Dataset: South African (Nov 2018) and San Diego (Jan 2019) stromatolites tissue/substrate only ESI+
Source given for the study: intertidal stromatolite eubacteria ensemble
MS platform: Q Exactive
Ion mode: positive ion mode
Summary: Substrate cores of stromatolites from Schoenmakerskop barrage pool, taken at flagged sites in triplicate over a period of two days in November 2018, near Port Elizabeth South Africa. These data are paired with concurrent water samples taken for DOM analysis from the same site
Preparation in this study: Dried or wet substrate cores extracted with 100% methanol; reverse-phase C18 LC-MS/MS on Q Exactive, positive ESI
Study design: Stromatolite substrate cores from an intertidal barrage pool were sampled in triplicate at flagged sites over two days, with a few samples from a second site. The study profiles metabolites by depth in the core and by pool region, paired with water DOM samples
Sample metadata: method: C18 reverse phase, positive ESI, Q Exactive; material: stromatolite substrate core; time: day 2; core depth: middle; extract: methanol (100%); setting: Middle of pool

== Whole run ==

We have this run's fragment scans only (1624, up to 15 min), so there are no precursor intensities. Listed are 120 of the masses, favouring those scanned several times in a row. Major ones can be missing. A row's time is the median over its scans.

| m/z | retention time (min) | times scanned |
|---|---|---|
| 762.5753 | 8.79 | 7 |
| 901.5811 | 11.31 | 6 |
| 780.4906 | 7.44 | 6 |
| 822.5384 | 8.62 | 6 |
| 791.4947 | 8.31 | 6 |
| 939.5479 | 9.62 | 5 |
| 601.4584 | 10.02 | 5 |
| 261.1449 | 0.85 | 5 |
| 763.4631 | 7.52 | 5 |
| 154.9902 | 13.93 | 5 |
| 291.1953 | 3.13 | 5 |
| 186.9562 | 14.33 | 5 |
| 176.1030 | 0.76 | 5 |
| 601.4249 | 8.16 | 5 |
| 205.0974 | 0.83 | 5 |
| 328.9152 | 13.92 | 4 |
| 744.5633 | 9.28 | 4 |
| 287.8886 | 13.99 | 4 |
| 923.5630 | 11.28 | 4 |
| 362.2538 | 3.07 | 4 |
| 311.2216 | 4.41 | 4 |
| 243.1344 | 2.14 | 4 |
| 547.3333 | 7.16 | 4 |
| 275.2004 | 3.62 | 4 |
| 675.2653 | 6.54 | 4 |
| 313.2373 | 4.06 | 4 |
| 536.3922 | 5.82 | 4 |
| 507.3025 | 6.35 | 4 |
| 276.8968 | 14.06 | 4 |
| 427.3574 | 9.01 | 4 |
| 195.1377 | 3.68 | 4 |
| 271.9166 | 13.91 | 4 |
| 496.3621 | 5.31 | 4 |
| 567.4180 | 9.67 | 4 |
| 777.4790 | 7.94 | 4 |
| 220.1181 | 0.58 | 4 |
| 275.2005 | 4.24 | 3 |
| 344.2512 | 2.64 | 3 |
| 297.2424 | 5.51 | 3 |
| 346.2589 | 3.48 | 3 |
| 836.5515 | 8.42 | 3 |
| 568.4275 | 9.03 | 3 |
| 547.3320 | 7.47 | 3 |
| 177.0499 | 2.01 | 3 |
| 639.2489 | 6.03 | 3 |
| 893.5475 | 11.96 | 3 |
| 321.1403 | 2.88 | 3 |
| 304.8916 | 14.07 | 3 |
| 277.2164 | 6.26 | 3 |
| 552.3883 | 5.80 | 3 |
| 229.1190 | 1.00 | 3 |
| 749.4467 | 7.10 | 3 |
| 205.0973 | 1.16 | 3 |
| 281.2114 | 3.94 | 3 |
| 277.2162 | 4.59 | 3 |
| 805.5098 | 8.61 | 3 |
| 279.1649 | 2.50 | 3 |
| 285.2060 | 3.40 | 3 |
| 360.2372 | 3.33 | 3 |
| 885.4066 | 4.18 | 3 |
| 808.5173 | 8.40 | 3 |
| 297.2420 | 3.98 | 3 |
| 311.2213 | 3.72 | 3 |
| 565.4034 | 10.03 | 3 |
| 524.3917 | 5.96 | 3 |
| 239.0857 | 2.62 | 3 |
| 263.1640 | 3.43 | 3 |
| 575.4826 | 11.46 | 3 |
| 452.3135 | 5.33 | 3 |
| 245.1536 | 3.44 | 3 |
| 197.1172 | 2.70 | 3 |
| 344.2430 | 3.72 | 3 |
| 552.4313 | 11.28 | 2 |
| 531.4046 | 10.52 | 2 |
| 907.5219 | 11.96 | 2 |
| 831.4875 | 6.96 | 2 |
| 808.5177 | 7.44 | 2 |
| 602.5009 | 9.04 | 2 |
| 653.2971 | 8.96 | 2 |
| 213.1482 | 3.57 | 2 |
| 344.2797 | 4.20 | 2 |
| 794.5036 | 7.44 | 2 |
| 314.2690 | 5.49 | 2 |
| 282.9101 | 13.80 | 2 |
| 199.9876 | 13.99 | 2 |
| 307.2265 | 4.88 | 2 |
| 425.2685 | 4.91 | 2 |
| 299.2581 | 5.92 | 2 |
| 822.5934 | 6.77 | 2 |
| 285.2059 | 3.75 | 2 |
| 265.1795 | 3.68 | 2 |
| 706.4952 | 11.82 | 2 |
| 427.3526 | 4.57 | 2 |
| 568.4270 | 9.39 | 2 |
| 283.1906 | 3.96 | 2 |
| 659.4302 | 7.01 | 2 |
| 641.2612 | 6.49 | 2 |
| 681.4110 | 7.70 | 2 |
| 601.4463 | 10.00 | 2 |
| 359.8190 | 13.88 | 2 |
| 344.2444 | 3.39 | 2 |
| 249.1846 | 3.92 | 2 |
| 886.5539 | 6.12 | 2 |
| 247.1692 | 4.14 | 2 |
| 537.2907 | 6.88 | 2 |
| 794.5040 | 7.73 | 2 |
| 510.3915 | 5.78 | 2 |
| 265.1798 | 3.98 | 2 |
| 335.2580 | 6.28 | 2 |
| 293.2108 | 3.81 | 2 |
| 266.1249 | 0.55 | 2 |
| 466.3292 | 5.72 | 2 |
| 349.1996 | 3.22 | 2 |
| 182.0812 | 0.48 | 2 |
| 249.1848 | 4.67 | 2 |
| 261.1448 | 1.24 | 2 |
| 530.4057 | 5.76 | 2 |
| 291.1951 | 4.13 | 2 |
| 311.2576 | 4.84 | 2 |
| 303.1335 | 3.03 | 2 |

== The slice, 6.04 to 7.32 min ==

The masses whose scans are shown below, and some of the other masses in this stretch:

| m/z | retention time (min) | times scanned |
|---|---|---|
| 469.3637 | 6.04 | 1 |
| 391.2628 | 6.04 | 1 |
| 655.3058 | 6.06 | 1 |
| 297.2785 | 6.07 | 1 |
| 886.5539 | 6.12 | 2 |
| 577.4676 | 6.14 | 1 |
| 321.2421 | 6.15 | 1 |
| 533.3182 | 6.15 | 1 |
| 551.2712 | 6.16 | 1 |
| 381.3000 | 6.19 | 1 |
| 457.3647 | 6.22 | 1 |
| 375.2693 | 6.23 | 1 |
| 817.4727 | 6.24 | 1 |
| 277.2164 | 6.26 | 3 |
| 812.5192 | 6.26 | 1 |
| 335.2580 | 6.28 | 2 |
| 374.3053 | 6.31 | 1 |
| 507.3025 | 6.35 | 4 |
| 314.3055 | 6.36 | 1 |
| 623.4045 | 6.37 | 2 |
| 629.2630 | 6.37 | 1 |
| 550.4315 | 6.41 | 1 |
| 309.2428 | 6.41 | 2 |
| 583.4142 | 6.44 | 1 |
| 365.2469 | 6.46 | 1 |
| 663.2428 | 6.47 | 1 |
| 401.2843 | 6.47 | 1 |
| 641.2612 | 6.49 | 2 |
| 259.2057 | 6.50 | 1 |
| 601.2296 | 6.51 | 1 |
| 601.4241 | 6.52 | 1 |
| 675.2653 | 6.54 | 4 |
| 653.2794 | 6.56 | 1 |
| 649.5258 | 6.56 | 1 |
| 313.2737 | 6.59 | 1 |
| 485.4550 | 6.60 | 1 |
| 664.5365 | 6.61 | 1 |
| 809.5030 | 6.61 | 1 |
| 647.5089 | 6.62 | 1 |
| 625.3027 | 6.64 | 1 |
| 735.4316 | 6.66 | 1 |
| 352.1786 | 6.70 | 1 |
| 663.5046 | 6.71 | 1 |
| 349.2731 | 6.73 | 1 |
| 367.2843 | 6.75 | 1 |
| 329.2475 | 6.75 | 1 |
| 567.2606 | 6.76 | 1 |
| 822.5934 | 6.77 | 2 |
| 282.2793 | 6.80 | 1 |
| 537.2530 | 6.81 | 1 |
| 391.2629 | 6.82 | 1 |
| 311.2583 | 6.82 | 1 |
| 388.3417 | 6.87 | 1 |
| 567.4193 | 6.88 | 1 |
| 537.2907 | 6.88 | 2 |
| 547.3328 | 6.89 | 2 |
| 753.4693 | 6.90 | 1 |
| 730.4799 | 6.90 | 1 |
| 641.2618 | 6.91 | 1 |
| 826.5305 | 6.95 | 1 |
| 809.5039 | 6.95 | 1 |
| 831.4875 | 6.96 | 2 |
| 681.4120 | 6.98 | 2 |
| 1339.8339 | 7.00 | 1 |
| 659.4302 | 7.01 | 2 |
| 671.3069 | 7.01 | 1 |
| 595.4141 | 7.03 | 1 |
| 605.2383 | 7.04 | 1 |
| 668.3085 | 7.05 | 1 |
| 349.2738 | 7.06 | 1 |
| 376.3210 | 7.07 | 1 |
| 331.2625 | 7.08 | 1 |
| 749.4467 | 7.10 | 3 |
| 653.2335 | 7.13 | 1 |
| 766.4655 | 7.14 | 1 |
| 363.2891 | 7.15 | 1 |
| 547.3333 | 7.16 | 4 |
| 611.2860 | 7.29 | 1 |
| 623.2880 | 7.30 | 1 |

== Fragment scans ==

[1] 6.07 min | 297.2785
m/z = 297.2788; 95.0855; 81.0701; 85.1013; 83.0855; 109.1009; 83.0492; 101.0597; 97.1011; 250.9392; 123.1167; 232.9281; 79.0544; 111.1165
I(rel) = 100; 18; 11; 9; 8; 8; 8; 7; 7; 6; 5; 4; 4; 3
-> Composition C19H37O2+; not identified further. Estimated probability 1.00.
Peaks: m/z 297.2788 C19H37O2+ precursor | m/z 123.1167 C9H15+ | m/z 111.1165 C8H15+ | m/z 109.1009 C8H13+ | m/z 101.0597 C5H9O2+ | m/z 97.1011 C7H13+ | m/z 95.0855 C7H11+ | m/z 85.1013 C6H13+ | m/z 83.0855 C6H11+ | m/z 83.0492 C5H7O+ | m/z 81.0701 C6H9+ | m/z 79.0544 C6H7+

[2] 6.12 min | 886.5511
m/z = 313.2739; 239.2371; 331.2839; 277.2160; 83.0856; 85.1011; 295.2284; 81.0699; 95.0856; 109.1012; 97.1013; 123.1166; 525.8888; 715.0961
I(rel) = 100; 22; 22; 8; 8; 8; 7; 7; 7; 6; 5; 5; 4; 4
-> Fragments with one fitting formula: 109.1012 C8H13+, 97.1013 C7H13+, 95.0856 C7H11+, 85.1011 C6H13+, 83.0856 C6H11+, 81.0699 C6H9+.

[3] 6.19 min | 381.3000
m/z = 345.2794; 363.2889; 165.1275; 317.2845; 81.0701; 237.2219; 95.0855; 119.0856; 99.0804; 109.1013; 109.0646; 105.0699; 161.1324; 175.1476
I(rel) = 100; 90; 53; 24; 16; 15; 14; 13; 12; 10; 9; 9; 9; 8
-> Composition C23H41O4+; not identified further. Estimated probability 0.99.
Peaks: m/z 363.2889 C23H39O3+ loss of H2O | m/z 345.2794 C23H37O2+ loss of 2 H2O | m/z 317.2845 C22H37O+ loss of CH2O2 + H2O | m/z 237.2219 C16H29O+ | m/z 175.1476 C13H19+ | m/z 165.1275 C11H17O+ | m/z 161.1324 C12H17+ | m/z 119.0856 C9H11+ | m/z 109.1013 C8H13+ | m/z 109.0646 C7H9O+ | m/z 105.0699 C8H9+ | m/z 99.0804 C6H11O+ | m/z 95.0855 C7H11+ | m/z 81.0701 C6H9+

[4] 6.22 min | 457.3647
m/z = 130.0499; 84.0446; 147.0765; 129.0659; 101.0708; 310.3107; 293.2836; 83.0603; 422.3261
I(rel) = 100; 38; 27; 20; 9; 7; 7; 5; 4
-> Likely formula C25H48N2O5 ([M+H]+, ion C25H49N2O5+). Estimated probability 1.00.
Chance of each structure for C25H48N2O5 [M+H]+: CCCCCCCCCCCCCCCCCC(O)CC(=O)NC(CCC(N)=O)C(=O)O (in silico): 0.20 | something else: 0.80
Peaks: m/z 422.3261 C25H44NO4+ loss of H2O + NH3 | m/z 310.3107 C20H40NO+ | m/z 293.2836 C20H37O+ | m/z 147.0765 C5H11N2O3+ | m/z 130.0499 C5H8NO3+ | m/z 129.0659 C5H9N2O2+ | m/z 101.0708 C4H9N2O+ | m/z 84.0446 C4H6NO+ | m/z 83.0603 C4H7N2+

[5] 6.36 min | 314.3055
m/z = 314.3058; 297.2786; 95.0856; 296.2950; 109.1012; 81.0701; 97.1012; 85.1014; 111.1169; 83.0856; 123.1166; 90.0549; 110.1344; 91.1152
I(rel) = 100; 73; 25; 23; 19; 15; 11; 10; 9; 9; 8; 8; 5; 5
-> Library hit: Heptadecanoyl Ethanolamide; C19H39NO2; [M+H]+; CCCCCCCCCCCCCCCCC(=O)NCCO. Branching and double-bond position are not determined by this spectrum.
Peaks: m/z 314.3058 C19H40NO2+ precursor | m/z 297.2786 C19H37O2+ loss of NH3 | m/z 296.2950 C19H38NO+ loss of H2O | m/z 123.1166 C9H15+ | m/z 111.1169 C8H15+ | m/z 109.1012 C8H13+ | m/z 97.1012 C7H13+ | m/z 95.0856 C7H11+ | m/z 85.1014 C6H13+ | m/z 83.0856 C6H11+ | m/z 81.0701 C6H9+

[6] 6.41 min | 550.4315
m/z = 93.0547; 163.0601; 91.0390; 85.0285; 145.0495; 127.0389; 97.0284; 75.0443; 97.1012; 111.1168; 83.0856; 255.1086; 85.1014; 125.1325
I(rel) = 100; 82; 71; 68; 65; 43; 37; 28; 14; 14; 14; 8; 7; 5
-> Likely formula C29H56O8 ([M+NH4]+, ion C29H60NO8+). Estimated probability 0.88.
Chance of each structure for C29H56O8 [M+NH4]+: CC(=CCOCC(O)COC1OC(CO)C(O)C(O)C1O)CCCC(C)CCCC(C)CCCC(C)C (in silico): 0.16 | CC(=CCOCC(CO)OC1OC(CO)C(O)C(O)C1O)CCCC(C)CCCC(C)CCCC(C)C (in silico): 0.04 | something else: 0.80
Peaks: m/z 163.0601 C6H11O5+ | m/z 145.0495 C6H9O4+ | m/z 127.0389 C6H7O3+ | m/z 125.1325 C9H17+ | m/z 111.1168 C8H15+ | m/z 97.1012 C7H13+ | m/z 97.0284 C5H5O2+ | m/z 93.0547 C3H9O3+ | m/z 91.0390 C3H7O3+ | m/z 85.1014 C6H13+ | m/z 85.0285 C4H5O2+ | m/z 83.0856 C6H11+ | m/z 75.0443 C3H7O2+

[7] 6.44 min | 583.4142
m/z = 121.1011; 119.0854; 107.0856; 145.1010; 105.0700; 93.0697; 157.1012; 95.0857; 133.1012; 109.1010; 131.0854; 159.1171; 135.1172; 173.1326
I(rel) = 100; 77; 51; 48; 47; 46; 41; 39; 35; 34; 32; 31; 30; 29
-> Likely formula C40H54O3 ([M+H]+, ion C40H55O3+). Estimated probability 0.81.
Peaks: m/z 173.1326 C13H17+ | m/z 159.1171 C12H15+ | m/z 157.1012 C12H13+ | m/z 145.1010 C11H13+ | m/z 135.1172 C10H15+ | m/z 133.1012 C10H13+ | m/z 131.0854 C10H11+ | m/z 119.0854 C9H11+ | m/z 109.1010 C8H13+ | m/z 107.0856 C8H11+ | m/z 105.0700 C8H9+ | m/z 95.0857 C7H11+ | m/z 93.0697 C7H9+

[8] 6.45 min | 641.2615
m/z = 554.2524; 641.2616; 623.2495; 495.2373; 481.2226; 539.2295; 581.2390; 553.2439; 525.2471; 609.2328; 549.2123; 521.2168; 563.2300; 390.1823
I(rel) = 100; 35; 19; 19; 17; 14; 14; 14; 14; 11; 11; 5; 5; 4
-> Likely formula C35H36N4O8 ([M+H]+, ion C35H37N4O8+). Estimated probability 0.96. Likely class: Tetrapyrroles and derivatives.
Peaks: m/z 641.2616 C35H37N4O8+ precursor | m/z 623.2495 C35H35N4O7+ loss of H2O | m/z 609.2328 C34H33N4O7+ loss of CH4O | m/z 581.2390 C33H33N4O6+ loss of C2H4O2 | m/z 554.2524 C34H36NO6+ loss of CHN3O2 | m/z 553.2439 C32H33N4O5+ loss of C3H4O3 | m/z 549.2123 C32H29N4O5+ loss of C3H8O3 | m/z 539.2295 C31H31N4O5+

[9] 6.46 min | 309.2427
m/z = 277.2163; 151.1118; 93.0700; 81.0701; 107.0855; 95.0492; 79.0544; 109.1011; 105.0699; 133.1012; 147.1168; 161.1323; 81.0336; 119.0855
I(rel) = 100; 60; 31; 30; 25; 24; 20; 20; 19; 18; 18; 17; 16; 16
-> Probably FA 18:3;O methyl ester, C19H32O3, as [M+H]+. Estimated probability 0.75.
Peaks: m/z 277.2163 C18H29O2+ loss of CH4O | m/z 161.1323 C12H17+ | m/z 151.1118 C10H15O+ | m/z 147.1168 C11H15+ | m/z 133.1012 C10H13+ | m/z 119.0855 C9H11+ | m/z 109.1011 C8H13+ | m/z 107.0855 C8H11+ | m/z 105.0699 C8H9+ | m/z 95.0492 C6H7O+ | m/z 93.0700 C7H9+ | m/z 81.0701 C6H9+ | m/z 81.0336 C5H5O+ | m/z 79.0544 C6H7+

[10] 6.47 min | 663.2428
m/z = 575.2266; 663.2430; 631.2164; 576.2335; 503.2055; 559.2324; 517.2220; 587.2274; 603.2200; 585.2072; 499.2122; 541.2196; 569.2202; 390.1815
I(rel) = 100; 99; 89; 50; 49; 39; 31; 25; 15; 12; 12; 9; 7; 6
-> Appears at about the same time as scan 8, and the two masses fit one molecule, C35H36N4O8, as [M+H]+ there and [M+Na]+ here. That would make the ion C35H36N4NaO8+.
Peaks: m/z 663.2430 C35H36N4NaO8+ precursor | m/z 631.2164 C34H32N4NaO7+ loss of CH4O | m/z 603.2200 C33H32N4NaO6+ loss of C2H4O2 | m/z 585.2072 C30H32N3NaO8+• | m/z 569.2202 C35H29N4O4+

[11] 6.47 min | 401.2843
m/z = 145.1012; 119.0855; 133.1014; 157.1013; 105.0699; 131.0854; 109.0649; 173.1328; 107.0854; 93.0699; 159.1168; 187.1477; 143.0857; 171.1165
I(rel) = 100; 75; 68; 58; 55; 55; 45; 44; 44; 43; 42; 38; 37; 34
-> Ranked ion formulas (unconfirmed): C29H37O+ 0.87. Under C29H37O+: peaks explained: 187.1477 C14H19+, 173.1328 C13H17+, 171.1165 C13H15+, 159.1168 C12H15+, 157.1013 C12H13+, 145.1012 C11H13+, 143.0857 C11H11+, 133.1014 C10H13+, 131.0854 C10H11+, 119.0855 C9H11+, 109.0649 C7H9O+, 107.0854 C8H11+, 105.0699 C8H9+, 93.0699 C7H9+.

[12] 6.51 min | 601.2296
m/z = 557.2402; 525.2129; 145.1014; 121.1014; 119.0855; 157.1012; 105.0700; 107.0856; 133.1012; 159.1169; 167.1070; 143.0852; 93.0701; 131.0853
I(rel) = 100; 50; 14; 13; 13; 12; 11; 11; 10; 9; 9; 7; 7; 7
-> Precursor loses CO2 to 557.2402. Fragments with one fitting formula: 167.1070 C10H15O2+, 159.1169 C12H15+, 157.1012 C12H13+, 145.1014 C11H13+, 143.0852 C11H11+, 133.1012 C10H13+, 131.0853 C10H11+, 119.0855 C9H11+, 107.0856 C8H11+, 105.0700 C8H9+, 93.0701 C7H9+.

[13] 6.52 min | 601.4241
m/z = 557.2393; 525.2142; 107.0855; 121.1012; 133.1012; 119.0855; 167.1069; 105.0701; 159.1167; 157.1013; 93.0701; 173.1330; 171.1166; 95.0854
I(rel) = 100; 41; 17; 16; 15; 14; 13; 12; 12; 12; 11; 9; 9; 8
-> Ion formula probably C40H57O4+. Much of the strong signal is not assigned to this ion.

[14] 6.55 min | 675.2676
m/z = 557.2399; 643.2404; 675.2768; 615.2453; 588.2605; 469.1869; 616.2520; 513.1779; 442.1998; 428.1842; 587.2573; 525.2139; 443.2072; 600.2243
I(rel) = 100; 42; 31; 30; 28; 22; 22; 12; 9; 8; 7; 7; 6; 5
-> Ion formula probably C35H39N4O10+. Estimated probability 0.51.
Peaks: m/z 643.2404 C34H35N4O9+ loss of CH4O | m/z 615.2453 C33H35N4O8+ loss of C2H4O2 | m/z 600.2243 C34H34NO9+ loss of CH5N3O | m/z 588.2605 C34H38NO8+ loss of CHN3O2 | m/z 525.2139 C30H29N4O5+ | m/z 513.1779 C28H25N4O6+

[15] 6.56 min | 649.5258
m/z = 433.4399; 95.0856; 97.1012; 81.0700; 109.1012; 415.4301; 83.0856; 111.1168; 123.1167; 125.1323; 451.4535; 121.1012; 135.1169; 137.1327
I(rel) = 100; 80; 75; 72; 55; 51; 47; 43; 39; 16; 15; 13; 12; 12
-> Composition C36H73O9+; not identified further. Estimated probability 0.99.
Peaks: m/z 137.1327 C10H17+ | m/z 135.1169 C10H15+ | m/z 125.1323 C9H17+ | m/z 123.1167 C9H15+ | m/z 111.1168 C8H15+ | m/z 109.1012 C8H13+ | m/z 97.1012 C7H13+ | m/z 95.0856 C7H11+ | m/z 83.0856 C6H11+ | m/z 81.0700 C6H9+

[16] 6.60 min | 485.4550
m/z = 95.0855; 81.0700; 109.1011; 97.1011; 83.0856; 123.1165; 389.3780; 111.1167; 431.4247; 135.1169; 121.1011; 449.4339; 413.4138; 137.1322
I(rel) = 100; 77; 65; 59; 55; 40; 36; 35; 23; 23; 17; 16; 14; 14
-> Likely formula C30H60O4 ([M+H]+, ion C30H61O4+). Estimated probability 0.92.
Chance of each structure for C30H60O4 [M+H]+: 2-[1,2,2-tris(2-hydroxyethyl)cyclodocosyl]ethanol, OCCC1(CCO)CCCCCCCCCCCCCCCCCCCCC1(CCO)CCO: 0.20 | CC(O)CC(O)CCCCCCCCCCCCCCCCCCCCCCCCCC(=O)O (in silico): 0.04 | something else: 0.76
Peaks: m/z 449.4339 C30H57O2+ loss of 2 H2O | m/z 431.4247 C30H55O+ loss of 3 H2O | m/z 413.4138 C30H53+ | m/z 389.3780 C27H49O+ | m/z 137.1322 C10H17+ | m/z 135.1169 C10H15+ | m/z 123.1165 C9H15+ | m/z 111.1167 C8H15+ | m/z 109.1011 C8H13+ | m/z 97.1011 C7H13+ | m/z 95.0855 C7H11+ | m/z 83.0856 C6H11+ | m/z 81.0700 C6H9+

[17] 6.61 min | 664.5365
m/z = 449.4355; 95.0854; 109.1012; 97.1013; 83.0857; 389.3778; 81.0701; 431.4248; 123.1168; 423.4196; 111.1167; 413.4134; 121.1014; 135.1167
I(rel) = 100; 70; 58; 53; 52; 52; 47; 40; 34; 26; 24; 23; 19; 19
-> Ion formula probably C36H74NO9+. Another ion of the same compound would help confirm this. Estimated probability 0.84.
Peaks: m/z 423.4196 C28H55O2+ | m/z 135.1167 C10H15+ | m/z 123.1168 C9H15+ | m/z 111.1167 C8H15+ | m/z 109.1012 C8H13+ | m/z 97.1013 C7H13+ | m/z 95.0854 C7H11+ | m/z 83.0857 C6H11+ | m/z 81.0701 C6H9+

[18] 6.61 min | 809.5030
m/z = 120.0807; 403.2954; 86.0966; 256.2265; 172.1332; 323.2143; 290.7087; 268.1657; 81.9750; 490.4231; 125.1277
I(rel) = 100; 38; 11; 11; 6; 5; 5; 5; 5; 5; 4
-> Fragments with one fitting formula: 172.1332 C9H18NO2+, 120.0807 C8H10N+, 86.0966 C5H12N+.

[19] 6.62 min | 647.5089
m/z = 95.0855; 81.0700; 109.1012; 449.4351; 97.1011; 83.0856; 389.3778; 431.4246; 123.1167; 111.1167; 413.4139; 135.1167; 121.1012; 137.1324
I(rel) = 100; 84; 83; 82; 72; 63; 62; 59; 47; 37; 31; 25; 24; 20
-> Likely formula C36H70O9 ([M+H]+, ion C36H71O9+). Estimated probability 0.94.
Chance of each structure for C36H70O9 [M+H]+: CC(O)CC(O)CCCCCCCCCCCCCCCCCCCCCCCC(=O)CCOC1OC(CO)C(O)C(O)C1O: 0.11 | something else: 0.89
Peaks: m/z 449.4351 C30H57O2+ | m/z 137.1324 C10H17+ | m/z 135.1167 C10H15+ | m/z 123.1167 C9H15+ | m/z 111.1167 C8H15+ | m/z 109.1012 C8H13+ | m/z 97.1011 C7H13+ | m/z 95.0855 C7H11+ | m/z 83.0856 C6H11+ | m/z 81.0700 C6H9+

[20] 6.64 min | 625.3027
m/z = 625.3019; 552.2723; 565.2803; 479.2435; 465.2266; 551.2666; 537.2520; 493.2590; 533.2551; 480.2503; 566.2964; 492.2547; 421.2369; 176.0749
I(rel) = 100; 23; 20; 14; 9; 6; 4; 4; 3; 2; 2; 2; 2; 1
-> Likely formula C36H40N4O6 ([M+H]+, ion C36H41N4O6+). Estimated probability 0.91. Likely class: Tetrapyrroles and derivatives.
Chance of each structure for C36H40N4O6 [M+H]+: COC(=O)CCC1=C(C)c2cc3[nH]c(cc3C)cc3[nH]c(cc4nc(cc1n2)C(CCC(=O)OC)=C4C)c(CCC(=O)OC)c3C: 0.10 | COC(=O)CCC1=C(C)c2cc3[nH]c(cc4[nH]c(cc5nc(cc1n2)C(CCC(=O)OC)=C5C)c(=C(C)O)c4C)c(=C(C)O)c3C: 0.03 | something else: 0.87
Peaks: m/z 625.3019 C36H41N4O6+ precursor | m/z 565.2803 C34H37N4O4+ loss of C2H4O2 | m/z 537.2520 C34H35NO5+• | m/z 533.2551 C33H33N4O3+ loss of C3H8O3 | m/z 492.2547 C33H34NO3+ | m/z 479.2435 C30H31N4O2+ | m/z 421.2369 C27H33O4+

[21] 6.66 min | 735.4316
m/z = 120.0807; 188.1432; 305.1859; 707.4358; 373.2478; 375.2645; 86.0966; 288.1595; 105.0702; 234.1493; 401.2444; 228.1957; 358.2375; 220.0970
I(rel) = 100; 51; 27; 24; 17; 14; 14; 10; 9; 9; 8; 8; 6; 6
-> Likely formula C41H58N4O8 ([M+H]+, ion C41H59N4O8+). Estimated probability 0.96.
Peaks: m/z 707.4358 C40H59N4O7+ loss of CO | m/z 401.2444 C23H33N2O4+ | m/z 375.2645 C22H35N2O3+ | m/z 373.2478 C22H33N2O3+ | m/z 358.2375 C22H32NO3+ | m/z 305.1859 C17H25N2O3+ | m/z 288.1595 C17H22NO3+ | m/z 234.1493 C14H20NO2+ | m/z 228.1957 C13H26NO2+ | m/z 220.0970 C12H14NO3+ | m/z 188.1432 C13H18N+ | m/z 120.0807 C8H10N+ | m/z 105.0702 C8H9+ | m/z 86.0966 C5H12N+

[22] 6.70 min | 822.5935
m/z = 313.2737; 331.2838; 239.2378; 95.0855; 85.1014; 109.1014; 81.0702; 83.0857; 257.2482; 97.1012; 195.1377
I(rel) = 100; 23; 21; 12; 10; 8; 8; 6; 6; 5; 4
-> Fragments with one fitting formula: 109.1014 C8H13+, 95.0855 C7H11+, 85.1014 C6H13+, 83.0857 C6H11+, 81.0702 C6H9+.

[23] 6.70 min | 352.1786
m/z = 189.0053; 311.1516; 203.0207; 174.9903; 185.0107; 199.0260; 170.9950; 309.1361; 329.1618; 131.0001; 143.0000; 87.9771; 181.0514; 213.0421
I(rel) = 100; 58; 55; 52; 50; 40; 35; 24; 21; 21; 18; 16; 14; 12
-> Likely metal adduct ion. Estimated probability 0.76.

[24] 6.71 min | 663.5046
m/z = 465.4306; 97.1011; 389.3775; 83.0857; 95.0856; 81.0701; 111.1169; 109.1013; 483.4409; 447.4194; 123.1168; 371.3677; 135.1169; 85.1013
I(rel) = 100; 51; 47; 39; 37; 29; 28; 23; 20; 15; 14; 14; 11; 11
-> Precursor loses C6H12O6 to 483.4409. Fragments with one fitting formula: 135.1169 C10H15+, 123.1168 C9H15+, 111.1169 C8H15+, 109.1013 C8H13+, 97.1011 C7H13+, 95.0856 C7H11+, 85.1013 C6H13+, 83.0857 C6H11+, 81.0701 C6H9+. Ranked ion formulas (unconfirmed): C35H72N2O7P+ 0.10.

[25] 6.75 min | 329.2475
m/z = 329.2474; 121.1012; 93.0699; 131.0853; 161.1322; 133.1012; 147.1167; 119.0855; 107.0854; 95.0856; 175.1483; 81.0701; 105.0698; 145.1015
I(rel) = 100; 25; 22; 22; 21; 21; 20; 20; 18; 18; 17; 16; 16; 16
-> Composition C22H33O2+; not identified further. Estimated probability 1.00. Likely class: Fatty Acyls.
Peaks: m/z 329.2474 C22H33O2+ precursor | m/z 175.1483 C13H19+ | m/z 161.1322 C12H17+ | m/z 147.1167 C11H15+ | m/z 145.1015 C11H13+ | m/z 133.1012 C10H13+ | m/z 131.0853 C10H11+ | m/z 119.0855 C9H11+ | m/z 107.0854 C8H11+ | m/z 105.0698 C8H9+ | m/z 95.0856 C7H11+ | m/z 93.0699 C7H9+ | m/z 81.0701 C6H9+

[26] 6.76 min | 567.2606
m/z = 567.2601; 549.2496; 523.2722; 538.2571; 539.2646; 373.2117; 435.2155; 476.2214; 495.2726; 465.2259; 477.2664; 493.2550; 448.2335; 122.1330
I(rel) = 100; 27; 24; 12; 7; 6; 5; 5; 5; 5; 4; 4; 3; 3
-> Likely formula C33H34N4O5 ([M+H]+, ion C33H35N4O5+). Estimated probability 0.94.
Chance of each structure for C33H34N4O5 [M+H]+: C=Cc1c2[nH]c(c1C)C=C1NC(=C3c4[nH]c(c(C)c4C(=O)C3C(=O)O)C=c3[nH]c(c(C)c3C)=C2)C(CCC(=O)O)C1C: 0.08 | C=CC1=c2cc(C)c([nH]2)=Cc2[nH]c(c(CCC(=O)O)c2C)C=c2[nH]c(c(C)c2CCC(=O)O)=C(C=O)c2cc(C)c1[nH]2: 0.04 | something else: 0.88
Peaks: m/z 567.2601 C33H35N4O5+ precursor | m/z 549.2496 C33H33N4O4+ loss of H2O | m/z 539.2646 C32H35N4O4+ loss of CO | m/z 538.2571 C32H34N4O4+• | m/z 523.2722 C32H35N4O3+ loss of CO2 | m/z 477.2664 C31H33N4O+ loss of C2H2O4 | m/z 476.2214 C32H30NO3+ loss of CH5N3O2 | m/z 465.2259 C26H31N3O5+• | m/z 435.2155 C27H31O5+ | m/z 373.2117 C21H29N2O4+

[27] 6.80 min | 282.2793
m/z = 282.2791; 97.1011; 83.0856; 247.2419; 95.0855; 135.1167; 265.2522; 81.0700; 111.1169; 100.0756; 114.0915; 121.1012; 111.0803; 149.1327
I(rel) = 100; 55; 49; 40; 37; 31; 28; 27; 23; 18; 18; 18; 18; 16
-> A weak lead: FA 18:1 amide, C18H35NO, [M+H]+. Estimated probability 0.52.
Peaks: m/z 282.2791 C18H36NO+ precursor | m/z 265.2522 C18H33O+ loss of NH3 | m/z 247.2419 C18H31+ loss of H2O + NH3 | m/z 149.1327 C11H17+ | m/z 135.1167 C10H15+ | m/z 114.0915 C6H12NO+ | m/z 111.1169 C8H15+ | m/z 111.0803 C7H11O+ | m/z 100.0756 C5H10NO+ | m/z 97.1011 C7H13+ | m/z 95.0855 C7H11+ | m/z 83.0856 C6H11+ | m/z 81.0700 C6H9+

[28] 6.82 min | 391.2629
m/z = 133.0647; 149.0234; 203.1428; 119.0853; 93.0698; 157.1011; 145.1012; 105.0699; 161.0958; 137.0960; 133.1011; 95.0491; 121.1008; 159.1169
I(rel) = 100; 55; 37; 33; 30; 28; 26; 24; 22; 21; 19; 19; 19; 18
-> Ion formula probably C27H35O2+. Estimated probability 0.61.
Chance of each structure for C27H34O2 [M+H]+: CC(C=CC=O)=CC=CC=C(C)C=CC=C(C)C=CC1=C(C)C(=O)CCC1(C)C (in silico): 0.21 | something else: 0.79
Peaks: m/z 203.1428 C14H19O+ | m/z 161.0958 C11H13O+ | m/z 159.1169 C12H15+ | m/z 157.1011 C12H13+ | m/z 145.1012 C11H13+ | m/z 137.0960 C9H13O+ | m/z 133.1011 C10H13+ | m/z 133.0647 C9H9O+ | m/z 119.0853 C9H11+ | m/z 105.0699 C8H9+ | m/z 95.0491 C6H7O+ | m/z 93.0698 C7H9+

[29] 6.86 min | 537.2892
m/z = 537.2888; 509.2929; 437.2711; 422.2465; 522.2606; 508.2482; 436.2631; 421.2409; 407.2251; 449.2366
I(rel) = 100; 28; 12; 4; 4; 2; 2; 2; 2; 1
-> Precursor loses CO to 509.2929. Ranked ion formulas (unconfirmed): C30H41N4O3S+ 0.11.

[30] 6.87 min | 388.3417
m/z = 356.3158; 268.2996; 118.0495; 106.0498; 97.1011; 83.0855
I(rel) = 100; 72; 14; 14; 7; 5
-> Composition C22H46NO4+; not identified further. Estimated probability 0.98.
Peaks: m/z 356.3158 C21H42NO3+ loss of CH4O | m/z 268.2996 C18H38N+ | m/z 118.0495 C4H8NO3+ | m/z 106.0498 C3H8NO3+ | m/z 97.1011 C7H13+ | m/z 83.0855 C6H11+

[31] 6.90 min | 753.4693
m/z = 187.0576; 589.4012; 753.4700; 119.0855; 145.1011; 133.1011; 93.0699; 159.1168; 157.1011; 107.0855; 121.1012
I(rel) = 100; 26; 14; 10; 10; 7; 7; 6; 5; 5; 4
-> Likely formula C46H66O7 ([M+Na]+, ion C46H66NaO7+). Estimated probability 0.72. Likely class: Prenol lipids.
Chance of each structure for C46H66O7 [M+Na]+: Myxoxanthophyll, CC(C=CC=C(C)C=CC=C(C)C=CC(OC1OC(C)C(O)C(O)C1O)C(C)(C)O)=CC=CC=C(C)C=CC=C(C)C=CC1=C(C)CC(O)CC1(C)C: 0.16 | something else: 0.84
Peaks: m/z 753.4700 C46H66NaO7+ precursor | m/z 589.4012 C40H54NaO2+ | m/z 187.0576 C6H12NaO5+ | m/z 159.1168 C12H15+ | m/z 157.1011 C12H13+ | m/z 145.1011 C11H13+ | m/z 133.1011 C10H13+ | m/z 119.0855 C9H11+ | m/z 107.0855 C8H11+ | m/z 93.0699 C7H9+

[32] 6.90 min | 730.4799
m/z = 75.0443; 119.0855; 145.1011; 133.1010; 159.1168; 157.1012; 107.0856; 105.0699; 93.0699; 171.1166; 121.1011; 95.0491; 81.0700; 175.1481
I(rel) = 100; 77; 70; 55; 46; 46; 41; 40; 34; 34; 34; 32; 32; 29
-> Ranked ion formulas (unconfirmed): C42H69NO7P+ 0.53. If right, neutral C42H68NO7P, [M+H]+. Under C42H69NO7P+: assigned product ions: 175.1481 C13H19+, 171.1166 C13H15+, 159.1168 C12H15+, 157.1012 C12H13+, 145.1011 C11H13+, 133.1010 C10H13+, 119.0855 C9H11+, 107.0856 C8H11+, 105.0699 C8H9+, 95.0491 C6H7O+, 93.0699 C7H9+, 81.0700 C6H9+, 75.0443 C3H7O2+.

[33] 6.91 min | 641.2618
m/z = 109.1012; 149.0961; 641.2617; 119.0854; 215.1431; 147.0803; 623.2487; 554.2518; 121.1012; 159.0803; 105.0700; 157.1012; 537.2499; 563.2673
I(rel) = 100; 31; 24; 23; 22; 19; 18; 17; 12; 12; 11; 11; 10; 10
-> Ion formula probably C35H37N4O8+. This scan alone may not settle the call. Estimated probability 0.75.
Peaks: m/z 641.2617 C35H37N4O8+ precursor | m/z 623.2487 C35H35N4O7+ loss of H2O | m/z 215.1431 C15H19O+ | m/z 159.0803 C11H11O+ | m/z 157.1012 C12H13+ | m/z 149.0961 C10H13O+ | m/z 147.0803 C10H11O+ | m/z 119.0854 C9H11+ | m/z 109.1012 C8H13+ | m/z 105.0700 C8H9+

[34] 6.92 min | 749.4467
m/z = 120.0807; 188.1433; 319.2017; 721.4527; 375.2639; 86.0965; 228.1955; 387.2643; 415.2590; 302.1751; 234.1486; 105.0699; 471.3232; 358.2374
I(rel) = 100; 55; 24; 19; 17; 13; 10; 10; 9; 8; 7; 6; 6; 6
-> Likely formula C42H60N4O8 ([M+H]+, ion C42H61N4O8+). This scan alone may not settle the call. Estimated probability 0.73.
Peaks: m/z 721.4527 C41H61N4O7+ loss of CO | m/z 471.3232 C28H43N2O4+ | m/z 415.2590 C24H35N2O4+ | m/z 387.2643 C23H35N2O3+ | m/z 375.2639 C22H35N2O3+ | m/z 358.2374 C22H32NO3+ | m/z 319.2017 C18H27N2O3+ | m/z 302.1751 C18H24NO3+ | m/z 234.1486 C14H20NO2+ | m/z 228.1955 C13H26NO2+ | m/z 188.1433 C13H18N+ | m/z 120.0807 C8H10N+ | m/z 105.0699 C8H9+ | m/z 86.0965 C5H12N+

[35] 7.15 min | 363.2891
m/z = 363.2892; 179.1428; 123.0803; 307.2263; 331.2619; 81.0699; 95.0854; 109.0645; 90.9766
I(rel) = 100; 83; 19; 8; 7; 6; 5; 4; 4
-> Composition C23H39O3+; not identified further. Estimated probability 0.96.
Peaks: m/z 363.2892 C23H39O3+ precursor | m/z 331.2619 C22H35O2+ loss of CH4O | m/z 307.2263 C19H31O3+ loss of C4H8 | m/z 179.1428 C12H19O+ | m/z 123.0803 C8H11O+ | m/z 109.0645 C7H9O+ | m/z 95.0854 C7H11+ | m/z 81.0699 C6H9+

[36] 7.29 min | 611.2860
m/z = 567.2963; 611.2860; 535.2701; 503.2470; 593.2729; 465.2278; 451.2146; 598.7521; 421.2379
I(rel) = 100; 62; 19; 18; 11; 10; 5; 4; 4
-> Likely formula C35H38N4O6 ([M+H]+, ion C35H39N4O6+). Estimated probability 0.97.
Chance of each structure for C35H38N4O6 [M+H]+: CCC1c2cc3[nH]c4c(c3C)C(=O)C(C(=O)O)c4c3nc(cc4[nH]c(cc(n2)C1C)c(C(C)=O)c4C)C(C)C3CCC(=O)OC: 0.19 | CCC1c2cc3[nH]c4c(c3C)C(=O)C(C(=O)OC)c4c3nc(cc4[nH]c(cc(n2)C1C)c(C(C)=O)c4C)C(C)C3CCC(=O)O: 0.04 | something else: 0.77
Peaks: m/z 611.2860 C35H39N4O6+ precursor | m/z 567.2963 C34H39N4O4+ loss of CO2 | m/z 535.2701 C33H35N4O3+ loss of C2H4O3 | m/z 503.2470 C34H33NO3+• | m/z 465.2278 C29H29N4O2+

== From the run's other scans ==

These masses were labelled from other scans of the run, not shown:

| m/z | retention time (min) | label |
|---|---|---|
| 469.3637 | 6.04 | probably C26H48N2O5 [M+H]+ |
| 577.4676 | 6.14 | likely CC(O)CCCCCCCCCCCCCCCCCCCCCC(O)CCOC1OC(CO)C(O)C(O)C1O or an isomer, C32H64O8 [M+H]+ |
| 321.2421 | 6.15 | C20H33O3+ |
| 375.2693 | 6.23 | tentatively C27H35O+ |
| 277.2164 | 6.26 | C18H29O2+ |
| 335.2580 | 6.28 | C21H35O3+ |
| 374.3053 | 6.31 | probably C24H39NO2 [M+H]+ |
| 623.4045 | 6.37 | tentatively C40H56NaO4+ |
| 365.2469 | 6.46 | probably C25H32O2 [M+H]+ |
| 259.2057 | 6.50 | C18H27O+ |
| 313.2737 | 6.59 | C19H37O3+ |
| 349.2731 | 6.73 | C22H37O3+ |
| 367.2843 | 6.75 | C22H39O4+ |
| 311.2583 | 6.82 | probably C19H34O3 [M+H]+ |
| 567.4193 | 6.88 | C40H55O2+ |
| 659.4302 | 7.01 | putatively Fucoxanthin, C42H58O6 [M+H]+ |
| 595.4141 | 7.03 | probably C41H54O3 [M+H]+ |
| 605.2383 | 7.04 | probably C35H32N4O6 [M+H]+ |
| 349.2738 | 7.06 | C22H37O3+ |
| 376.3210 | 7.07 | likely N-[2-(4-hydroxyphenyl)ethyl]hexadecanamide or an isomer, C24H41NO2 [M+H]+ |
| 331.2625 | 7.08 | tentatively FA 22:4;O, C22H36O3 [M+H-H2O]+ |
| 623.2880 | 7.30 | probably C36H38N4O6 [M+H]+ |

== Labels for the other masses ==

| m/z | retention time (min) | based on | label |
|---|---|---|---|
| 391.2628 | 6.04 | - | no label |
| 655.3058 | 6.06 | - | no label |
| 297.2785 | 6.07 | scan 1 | C19H37O2+ |
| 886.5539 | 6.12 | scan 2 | no label |
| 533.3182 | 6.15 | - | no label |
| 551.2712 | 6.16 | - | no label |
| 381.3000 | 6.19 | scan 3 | C23H41O4+ |
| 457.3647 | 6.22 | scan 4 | probably C25H48N2O5 [M+H]+ |
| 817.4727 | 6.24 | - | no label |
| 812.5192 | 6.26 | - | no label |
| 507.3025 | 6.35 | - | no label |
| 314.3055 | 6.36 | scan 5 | putatively Heptadecanoyl Ethanolamide or an isomer, C19H39NO2 [M+H]+ |
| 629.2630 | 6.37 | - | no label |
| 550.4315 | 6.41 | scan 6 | probably C29H56O8 [M+NH4]+ |
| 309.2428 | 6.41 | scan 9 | likely FA 18:3;O methyl ester, C19H32O3 [M+H]+ |
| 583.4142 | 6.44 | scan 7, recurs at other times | probably C40H54O3 [M+H]+ (perhaps background, or a peak's tail) |
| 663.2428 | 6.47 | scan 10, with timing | probably [M+Na]+ of the molecule that gives 641.2612 (C35H36N4O8) |
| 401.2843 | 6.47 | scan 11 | no label |
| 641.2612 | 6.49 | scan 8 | probably C35H36N4O8 [M+H]+ |
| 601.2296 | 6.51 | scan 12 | no label |
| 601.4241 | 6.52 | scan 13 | tentatively C40H57O4+ (the spectrum may be mixed) |
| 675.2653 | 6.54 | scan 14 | tentatively C35H39N4O10+ |
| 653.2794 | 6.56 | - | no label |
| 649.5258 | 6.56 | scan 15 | C36H73O9+ |
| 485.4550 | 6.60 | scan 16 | probably C30H60O4 [M+H]+ |
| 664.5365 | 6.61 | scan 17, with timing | probably [M+NH4]+ of the molecule that gives 647.5089 (C36H70O9) |
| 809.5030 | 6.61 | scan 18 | no label |
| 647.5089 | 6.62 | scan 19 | probably C36H70O9 [M+H]+ |
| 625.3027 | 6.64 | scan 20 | probably C36H40N4O6 [M+H]+ |
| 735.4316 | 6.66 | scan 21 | probably C41H58N4O8 [M+H]+ |
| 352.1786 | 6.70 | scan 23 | probably a metal adduct ion |
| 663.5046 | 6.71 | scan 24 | no label |
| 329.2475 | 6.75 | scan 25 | C22H33O2+ |
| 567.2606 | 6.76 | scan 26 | probably C33H34N4O5 [M+H]+ |
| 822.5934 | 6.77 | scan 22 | no label |
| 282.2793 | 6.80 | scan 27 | tentatively FA 18:1 amide, C18H35NO [M+H]+, usually a lab contaminant |
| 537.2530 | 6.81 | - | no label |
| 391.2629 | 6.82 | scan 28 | tentatively C27H35O2+ |
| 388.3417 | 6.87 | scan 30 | C22H46NO4+ |
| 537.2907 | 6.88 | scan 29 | no label |
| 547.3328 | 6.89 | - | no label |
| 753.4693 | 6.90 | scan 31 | probably C46H66O7 [M+Na]+ |
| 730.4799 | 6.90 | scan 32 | no label |
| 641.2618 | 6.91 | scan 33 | tentatively C35H37N4O8+ |
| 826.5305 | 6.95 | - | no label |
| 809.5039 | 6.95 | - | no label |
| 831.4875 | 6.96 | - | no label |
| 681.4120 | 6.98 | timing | probably [M+Na]+ of the molecule that gives 659.4302 (putatively Fucoxanthin) |
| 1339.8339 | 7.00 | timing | probably [2M+Na]+ of the molecule that gives 659.4302 (putatively Fucoxanthin) |
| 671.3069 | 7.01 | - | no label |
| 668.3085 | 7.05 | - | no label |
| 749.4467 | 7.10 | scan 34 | probably C42H60N4O8 [M+H]+ |
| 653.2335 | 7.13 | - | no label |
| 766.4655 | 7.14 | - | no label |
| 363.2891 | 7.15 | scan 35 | C23H39O3+ |
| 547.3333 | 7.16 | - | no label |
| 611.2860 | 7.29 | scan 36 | probably C35H38N4O6 [M+H]+ |

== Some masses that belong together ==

- At 6.49 min, 2 masses probably come from one molecule, C35H36N4O8: 641.2612 [M+H]+ and 663.2428 [M+Na]+.
- At 6.62 min, 2 masses probably come from one molecule, C36H70O9: 647.5089 [M+H]+ and 664.5365 [M+NH4]+.
- At 7.01 min, 3 masses probably come from one molecule, putatively Fucoxanthin (C42H58O6): 659.4302 [M+H]+, 681.4120 [M+Na]+ and 1339.8339 [2M+Na]+.